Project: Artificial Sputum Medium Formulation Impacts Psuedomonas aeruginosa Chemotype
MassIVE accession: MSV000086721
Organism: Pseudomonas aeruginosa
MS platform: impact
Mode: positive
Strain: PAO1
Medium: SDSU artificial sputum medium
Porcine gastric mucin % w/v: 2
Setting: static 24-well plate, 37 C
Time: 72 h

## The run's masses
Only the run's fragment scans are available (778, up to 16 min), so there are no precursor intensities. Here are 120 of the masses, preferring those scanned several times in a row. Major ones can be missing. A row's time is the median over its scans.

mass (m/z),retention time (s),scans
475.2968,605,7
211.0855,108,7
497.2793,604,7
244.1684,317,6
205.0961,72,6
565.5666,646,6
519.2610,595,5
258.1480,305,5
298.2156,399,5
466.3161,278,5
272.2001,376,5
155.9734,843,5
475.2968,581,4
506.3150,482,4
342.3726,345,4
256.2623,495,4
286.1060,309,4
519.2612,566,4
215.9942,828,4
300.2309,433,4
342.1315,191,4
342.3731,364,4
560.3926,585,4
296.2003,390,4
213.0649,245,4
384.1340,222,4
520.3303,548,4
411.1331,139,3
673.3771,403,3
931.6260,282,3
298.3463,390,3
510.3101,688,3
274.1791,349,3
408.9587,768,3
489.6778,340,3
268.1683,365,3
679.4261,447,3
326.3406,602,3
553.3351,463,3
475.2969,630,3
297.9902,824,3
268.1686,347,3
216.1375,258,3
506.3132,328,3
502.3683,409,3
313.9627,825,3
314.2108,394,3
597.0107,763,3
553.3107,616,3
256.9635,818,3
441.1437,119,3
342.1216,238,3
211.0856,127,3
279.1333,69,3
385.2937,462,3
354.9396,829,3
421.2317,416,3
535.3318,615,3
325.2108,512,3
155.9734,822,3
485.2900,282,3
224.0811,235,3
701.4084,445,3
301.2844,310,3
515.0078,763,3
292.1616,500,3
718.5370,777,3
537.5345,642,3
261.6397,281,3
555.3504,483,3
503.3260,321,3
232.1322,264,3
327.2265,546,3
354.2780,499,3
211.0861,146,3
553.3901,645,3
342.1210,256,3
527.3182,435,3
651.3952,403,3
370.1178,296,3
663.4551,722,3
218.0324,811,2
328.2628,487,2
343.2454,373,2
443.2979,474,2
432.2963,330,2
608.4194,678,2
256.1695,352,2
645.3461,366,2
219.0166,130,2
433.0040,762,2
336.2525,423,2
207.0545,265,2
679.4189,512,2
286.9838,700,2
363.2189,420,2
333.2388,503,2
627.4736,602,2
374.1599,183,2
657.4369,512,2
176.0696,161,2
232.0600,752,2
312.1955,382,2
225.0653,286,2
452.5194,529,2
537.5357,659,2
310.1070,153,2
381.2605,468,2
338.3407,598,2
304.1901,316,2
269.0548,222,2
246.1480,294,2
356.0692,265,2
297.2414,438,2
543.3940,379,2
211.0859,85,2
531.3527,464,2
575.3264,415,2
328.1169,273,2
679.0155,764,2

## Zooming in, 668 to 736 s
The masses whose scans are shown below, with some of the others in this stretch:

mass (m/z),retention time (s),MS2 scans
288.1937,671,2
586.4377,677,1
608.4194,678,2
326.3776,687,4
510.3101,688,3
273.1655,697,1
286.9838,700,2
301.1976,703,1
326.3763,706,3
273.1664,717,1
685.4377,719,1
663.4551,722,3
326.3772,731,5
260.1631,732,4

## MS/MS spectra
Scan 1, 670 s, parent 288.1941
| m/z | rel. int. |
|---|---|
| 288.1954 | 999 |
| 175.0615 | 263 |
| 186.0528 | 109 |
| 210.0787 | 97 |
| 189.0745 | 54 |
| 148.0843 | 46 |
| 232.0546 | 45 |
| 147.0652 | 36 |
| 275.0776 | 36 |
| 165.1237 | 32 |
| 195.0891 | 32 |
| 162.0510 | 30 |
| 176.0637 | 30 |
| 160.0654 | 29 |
Ion formula probably C18H26NO2+.

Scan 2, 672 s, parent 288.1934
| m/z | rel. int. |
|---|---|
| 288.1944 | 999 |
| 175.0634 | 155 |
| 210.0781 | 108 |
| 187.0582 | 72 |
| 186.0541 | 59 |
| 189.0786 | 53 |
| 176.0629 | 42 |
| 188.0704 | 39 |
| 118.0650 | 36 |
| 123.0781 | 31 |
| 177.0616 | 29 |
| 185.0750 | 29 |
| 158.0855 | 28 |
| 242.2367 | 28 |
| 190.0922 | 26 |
The ion is C18H26NO2+. This scan alone may not settle the call.

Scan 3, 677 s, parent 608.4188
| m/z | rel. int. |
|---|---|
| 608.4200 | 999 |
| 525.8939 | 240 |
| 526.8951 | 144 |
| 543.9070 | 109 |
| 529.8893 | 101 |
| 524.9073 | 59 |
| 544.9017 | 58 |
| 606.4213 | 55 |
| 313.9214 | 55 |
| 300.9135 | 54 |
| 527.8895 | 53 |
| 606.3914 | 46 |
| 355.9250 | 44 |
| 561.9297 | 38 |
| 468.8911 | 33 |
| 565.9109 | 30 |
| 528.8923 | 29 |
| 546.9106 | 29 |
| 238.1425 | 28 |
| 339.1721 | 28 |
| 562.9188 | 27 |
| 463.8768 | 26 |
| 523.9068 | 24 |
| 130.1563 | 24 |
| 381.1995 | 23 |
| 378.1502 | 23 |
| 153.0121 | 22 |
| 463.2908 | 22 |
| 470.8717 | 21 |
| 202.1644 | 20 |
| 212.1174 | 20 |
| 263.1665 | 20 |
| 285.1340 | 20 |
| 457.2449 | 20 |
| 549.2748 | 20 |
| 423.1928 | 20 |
Ion formula probably C36H60NNaO3P+. This ion alone may not settle the call.

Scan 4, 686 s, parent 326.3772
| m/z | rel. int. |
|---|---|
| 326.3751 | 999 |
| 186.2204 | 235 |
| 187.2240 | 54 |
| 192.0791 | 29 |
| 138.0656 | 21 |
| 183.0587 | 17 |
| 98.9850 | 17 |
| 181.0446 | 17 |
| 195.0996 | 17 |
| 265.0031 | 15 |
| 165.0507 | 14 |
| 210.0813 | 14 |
Tentatively Didecyl-dimethylammonium, CCCCCCCCCC[N+](C)(C)CCCCCCCCCC or a related isomer (C22H48N, [M]+). Estimated probability 0.58. Class: Organonitrogen compounds. This scan alone may not settle the call.
Peak formulas, by exact mass:
- 186.2204: C12H28N+ loss of C10H20
- 326.3751: C22H48N+ precursor

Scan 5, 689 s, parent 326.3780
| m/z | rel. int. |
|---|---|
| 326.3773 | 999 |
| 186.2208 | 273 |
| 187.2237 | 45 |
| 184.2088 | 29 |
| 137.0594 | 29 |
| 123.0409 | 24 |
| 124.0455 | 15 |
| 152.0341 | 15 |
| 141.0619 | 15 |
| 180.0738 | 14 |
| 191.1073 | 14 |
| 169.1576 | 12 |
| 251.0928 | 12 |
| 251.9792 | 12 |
Likely Didecyl-dimethylammonium, CCCCCCCCCC[N+](C)(C)CCCCCCCCCC or a close isomer (C22H48N, [M]+). Estimated probability 0.83. Class: Organonitrogen compounds.
Peak formulas, by exact mass:
- 186.2208: C12H28N+ loss of C10H20
- 326.3773: C22H48N+ precursor
Structure candidates for C22H48N [M]+, most likely first:
- Didecyl-dimethylammonium, CCCCCCCCCC[N+](C)(C)CCCCCCCCCC 33%
- other 67%

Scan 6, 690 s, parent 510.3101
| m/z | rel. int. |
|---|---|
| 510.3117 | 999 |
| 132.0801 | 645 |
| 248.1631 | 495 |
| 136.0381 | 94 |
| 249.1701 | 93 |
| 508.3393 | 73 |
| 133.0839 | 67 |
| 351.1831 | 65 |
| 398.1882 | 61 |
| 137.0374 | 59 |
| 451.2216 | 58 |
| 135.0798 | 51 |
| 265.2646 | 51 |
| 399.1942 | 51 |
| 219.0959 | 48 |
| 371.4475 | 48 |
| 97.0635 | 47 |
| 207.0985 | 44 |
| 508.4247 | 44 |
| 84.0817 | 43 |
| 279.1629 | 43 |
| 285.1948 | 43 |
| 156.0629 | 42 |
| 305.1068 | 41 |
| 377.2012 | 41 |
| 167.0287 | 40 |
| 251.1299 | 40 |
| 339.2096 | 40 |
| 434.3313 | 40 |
Likely Cyasorb, CCCCCCCCOc1ccc(-c2nc(-c3ccc(C)cc3C)nc(-c3ccc(C)cc3C)n2)c(O)c1 (C33H39N3O2, [M+H]+). Estimated probability 0.79. Class: Phenol ethers.
Peak formulas, by exact mass:
- 97.0635: C6H9O+
- 132.0801: C9H10N+
- 135.0798: C9H11O+
- 136.0381: C7H6NO2+
- 248.1631: C15H22NO2+
- 249.1701: C15H23NO2+•
- 285.1948: C18H25N2O+
- 339.2096: C26H27+ loss of C7H13N3O2
- 351.1831: C25H23N2+ loss of C8H17NO2
- 377.2012: C27H25N2+ loss of C6H15NO2
- 510.3117: C33H40N3O2+ precursor
Structure candidates for C33H39N3O2 [M+H]+, most likely first:
- Cyasorb, CCCCCCCCOc1ccc(-c2nc(-c3ccc(C)cc3C)nc(-c3ccc(C)cc3C)n2)c(O)c1 79%
- other 21%

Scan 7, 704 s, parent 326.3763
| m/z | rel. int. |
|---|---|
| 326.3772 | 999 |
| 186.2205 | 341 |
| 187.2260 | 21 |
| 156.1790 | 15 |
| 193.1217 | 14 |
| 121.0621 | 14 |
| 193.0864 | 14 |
Likely Didecyl-dimethylammonium, CCCCCCCCCC[N+](C)(C)CCCCCCCCCC or a close isomer (C22H48N, [M]+). Estimated probability 0.88. Class: Organonitrogen compounds. This scan alone may not settle the call.
Peak formulas, by exact mass:
- 186.2205: C12H28N+ loss of C10H20
- 326.3772: C22H48N+ precursor

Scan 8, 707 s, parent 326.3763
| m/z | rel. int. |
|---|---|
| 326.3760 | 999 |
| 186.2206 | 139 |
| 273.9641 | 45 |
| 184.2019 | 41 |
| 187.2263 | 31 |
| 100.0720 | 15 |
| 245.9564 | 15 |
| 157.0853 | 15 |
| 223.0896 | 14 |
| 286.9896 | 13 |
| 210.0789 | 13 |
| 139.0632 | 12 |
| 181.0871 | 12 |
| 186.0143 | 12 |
Likely Didecyl-dimethylammonium, CCCCCCCCCC[N+](C)(C)CCCCCCCCCC or a close isomer (C22H48N, [M]+).

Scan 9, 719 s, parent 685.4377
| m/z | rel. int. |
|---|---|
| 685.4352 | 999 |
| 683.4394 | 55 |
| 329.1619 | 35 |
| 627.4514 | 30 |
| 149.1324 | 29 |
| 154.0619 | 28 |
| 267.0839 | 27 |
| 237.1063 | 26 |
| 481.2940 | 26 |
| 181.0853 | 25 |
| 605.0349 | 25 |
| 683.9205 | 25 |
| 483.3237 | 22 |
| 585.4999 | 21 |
Ion formula probably C42H63NaO4P+. This ion alone may not settle the call.

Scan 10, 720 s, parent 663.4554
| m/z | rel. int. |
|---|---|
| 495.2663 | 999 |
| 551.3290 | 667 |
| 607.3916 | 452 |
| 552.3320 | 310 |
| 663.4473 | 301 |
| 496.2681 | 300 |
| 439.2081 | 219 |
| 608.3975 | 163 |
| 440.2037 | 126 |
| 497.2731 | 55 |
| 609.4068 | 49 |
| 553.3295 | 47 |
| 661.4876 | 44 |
Ion formula probably C42H64O4P+. This scan alone may not settle the call.

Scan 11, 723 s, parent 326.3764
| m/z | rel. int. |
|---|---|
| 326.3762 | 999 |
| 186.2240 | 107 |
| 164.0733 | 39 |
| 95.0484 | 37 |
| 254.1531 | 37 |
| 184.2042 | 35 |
The ion is C22H48N+.

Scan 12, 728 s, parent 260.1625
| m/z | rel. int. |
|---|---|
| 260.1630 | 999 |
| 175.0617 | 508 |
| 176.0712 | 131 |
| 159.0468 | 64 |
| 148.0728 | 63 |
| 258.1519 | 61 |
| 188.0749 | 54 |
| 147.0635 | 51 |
Likely 2-heptyl-3-hydroxy-4(1H)-Quinolone, CCCCCCCc1nc2ccccc2c(O)c1O (C16H21NO2, [M+H]+). Estimated probability 0.72. Class: Quinolines and derivatives. This scan alone may not settle the call.
Peak formulas, by exact mass:
- 175.0617: C10H9NO2+•
- 260.1630: C16H22NO2+ precursor
Structure candidates for C16H21NO2 [M+H]+, most likely first:
- 2-heptyl-3-hydroxy-4(1H)-Quinolone, CCCCCCCc1nc2ccccc2c(O)c1O 72%
- other 28%

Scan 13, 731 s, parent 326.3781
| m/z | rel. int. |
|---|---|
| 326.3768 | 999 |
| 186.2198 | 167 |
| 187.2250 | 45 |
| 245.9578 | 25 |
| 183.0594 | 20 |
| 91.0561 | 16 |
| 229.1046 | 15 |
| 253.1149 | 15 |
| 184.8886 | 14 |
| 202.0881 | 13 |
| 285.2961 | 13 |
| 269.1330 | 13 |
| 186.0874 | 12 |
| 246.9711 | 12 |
The ion is C22H48N+. Estimated probability 0.98. Class: Organonitrogen compounds. This scan alone may not settle the call.
Peak formulas, by exact mass:
- 186.2198: C12H28N+ loss of C10H20
- 326.3768: C22H48N+ precursor

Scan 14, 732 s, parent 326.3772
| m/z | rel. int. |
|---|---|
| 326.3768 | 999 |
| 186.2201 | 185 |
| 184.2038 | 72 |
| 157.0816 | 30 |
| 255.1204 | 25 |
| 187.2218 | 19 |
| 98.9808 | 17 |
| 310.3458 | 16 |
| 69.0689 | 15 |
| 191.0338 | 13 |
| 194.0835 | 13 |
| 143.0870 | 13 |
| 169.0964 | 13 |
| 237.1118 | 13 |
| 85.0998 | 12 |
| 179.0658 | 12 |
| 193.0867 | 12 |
Likely Didecyl-dimethylammonium, CCCCCCCCCC[N+](C)(C)CCCCCCCCCC or a close isomer (C22H48N, [M]+). Estimated probability 0.83. Class: Organonitrogen compounds.
Peak formulas, by exact mass:
- 69.0689: C5H9+
- 85.0998: C6H13+
- 186.2201: C12H28N+ loss of C10H20
- 310.3458: C21H44N+ loss of CH4
- 326.3768: C22H48N+ precursor
Structure candidates for C22H48N [M]+, most likely first:
- Didecyl-dimethylammonium, CCCCCCCCCC[N+](C)(C)CCCCCCCCCC 33%
- other 67%

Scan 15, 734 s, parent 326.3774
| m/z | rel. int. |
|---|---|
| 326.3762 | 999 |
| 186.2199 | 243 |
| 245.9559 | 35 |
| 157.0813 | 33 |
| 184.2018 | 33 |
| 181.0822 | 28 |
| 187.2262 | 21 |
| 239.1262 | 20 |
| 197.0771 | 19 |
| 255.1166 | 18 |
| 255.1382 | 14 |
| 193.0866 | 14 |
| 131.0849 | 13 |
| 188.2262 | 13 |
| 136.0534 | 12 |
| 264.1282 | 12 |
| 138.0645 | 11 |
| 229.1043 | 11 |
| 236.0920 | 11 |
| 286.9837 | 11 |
Tentatively Didecyl-dimethylammonium, CCCCCCCCCC[N+](C)(C)CCCCCCCCCC or a related isomer (C22H48N, [M]+). Estimated probability 0.57. Class: Organonitrogen compounds.
Peak formulas, by exact mass:
- 186.2199: C12H28N+ loss of C10H20
- 326.3762: C22H48N+ precursor
Structure candidates for C22H48N [M]+, most likely first:
- Didecyl-dimethylammonium, CCCCCCCCCC[N+](C)(C)CCCCCCCCCC 33%
- other 67%

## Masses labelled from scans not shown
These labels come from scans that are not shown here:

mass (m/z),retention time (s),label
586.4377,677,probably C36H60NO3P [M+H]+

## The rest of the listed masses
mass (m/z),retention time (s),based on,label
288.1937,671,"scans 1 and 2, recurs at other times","tentatively C18H26NO2+ (perhaps background, or a peak's tail)"
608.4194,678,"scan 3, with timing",probably [M+Na]+ of the molecule that gives 586.4377 (C36H60NO3P)
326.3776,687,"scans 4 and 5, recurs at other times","likely Didecyl-dimethylammonium or an isomer, C22H48N [M]+, usually a lab contaminant (perhaps background, or a peak's tail)"
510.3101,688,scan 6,"likely Cyasorb, C33H39N3O2 [M+H]+, usually a lab contaminant"
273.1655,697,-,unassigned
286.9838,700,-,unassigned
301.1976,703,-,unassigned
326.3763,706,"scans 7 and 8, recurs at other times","likely Didecyl-dimethylammonium or an isomer, C22H48N [M]+, usually a lab contaminant (perhaps background, or a peak's tail)"
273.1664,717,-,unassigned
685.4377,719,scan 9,tentatively C42H63NaO4P+
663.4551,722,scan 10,tentatively C42H64O4P+
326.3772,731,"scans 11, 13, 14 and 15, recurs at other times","likely Didecyl-dimethylammonium or an isomer, C22H48N [M]+, usually a lab contaminant (perhaps background, or a peak's tail)"
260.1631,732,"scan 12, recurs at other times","likely 2-heptyl-3-hydroxy-4(1H)-Quinolone, C16H21NO2 [M+H]+ (perhaps background, or a peak's tail)"

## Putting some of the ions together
- At 677 s, 2 masses probably come from one molecule, C36H60NO3P: 586.4377 [M+H]+ and 608.4194 [M+Na]+.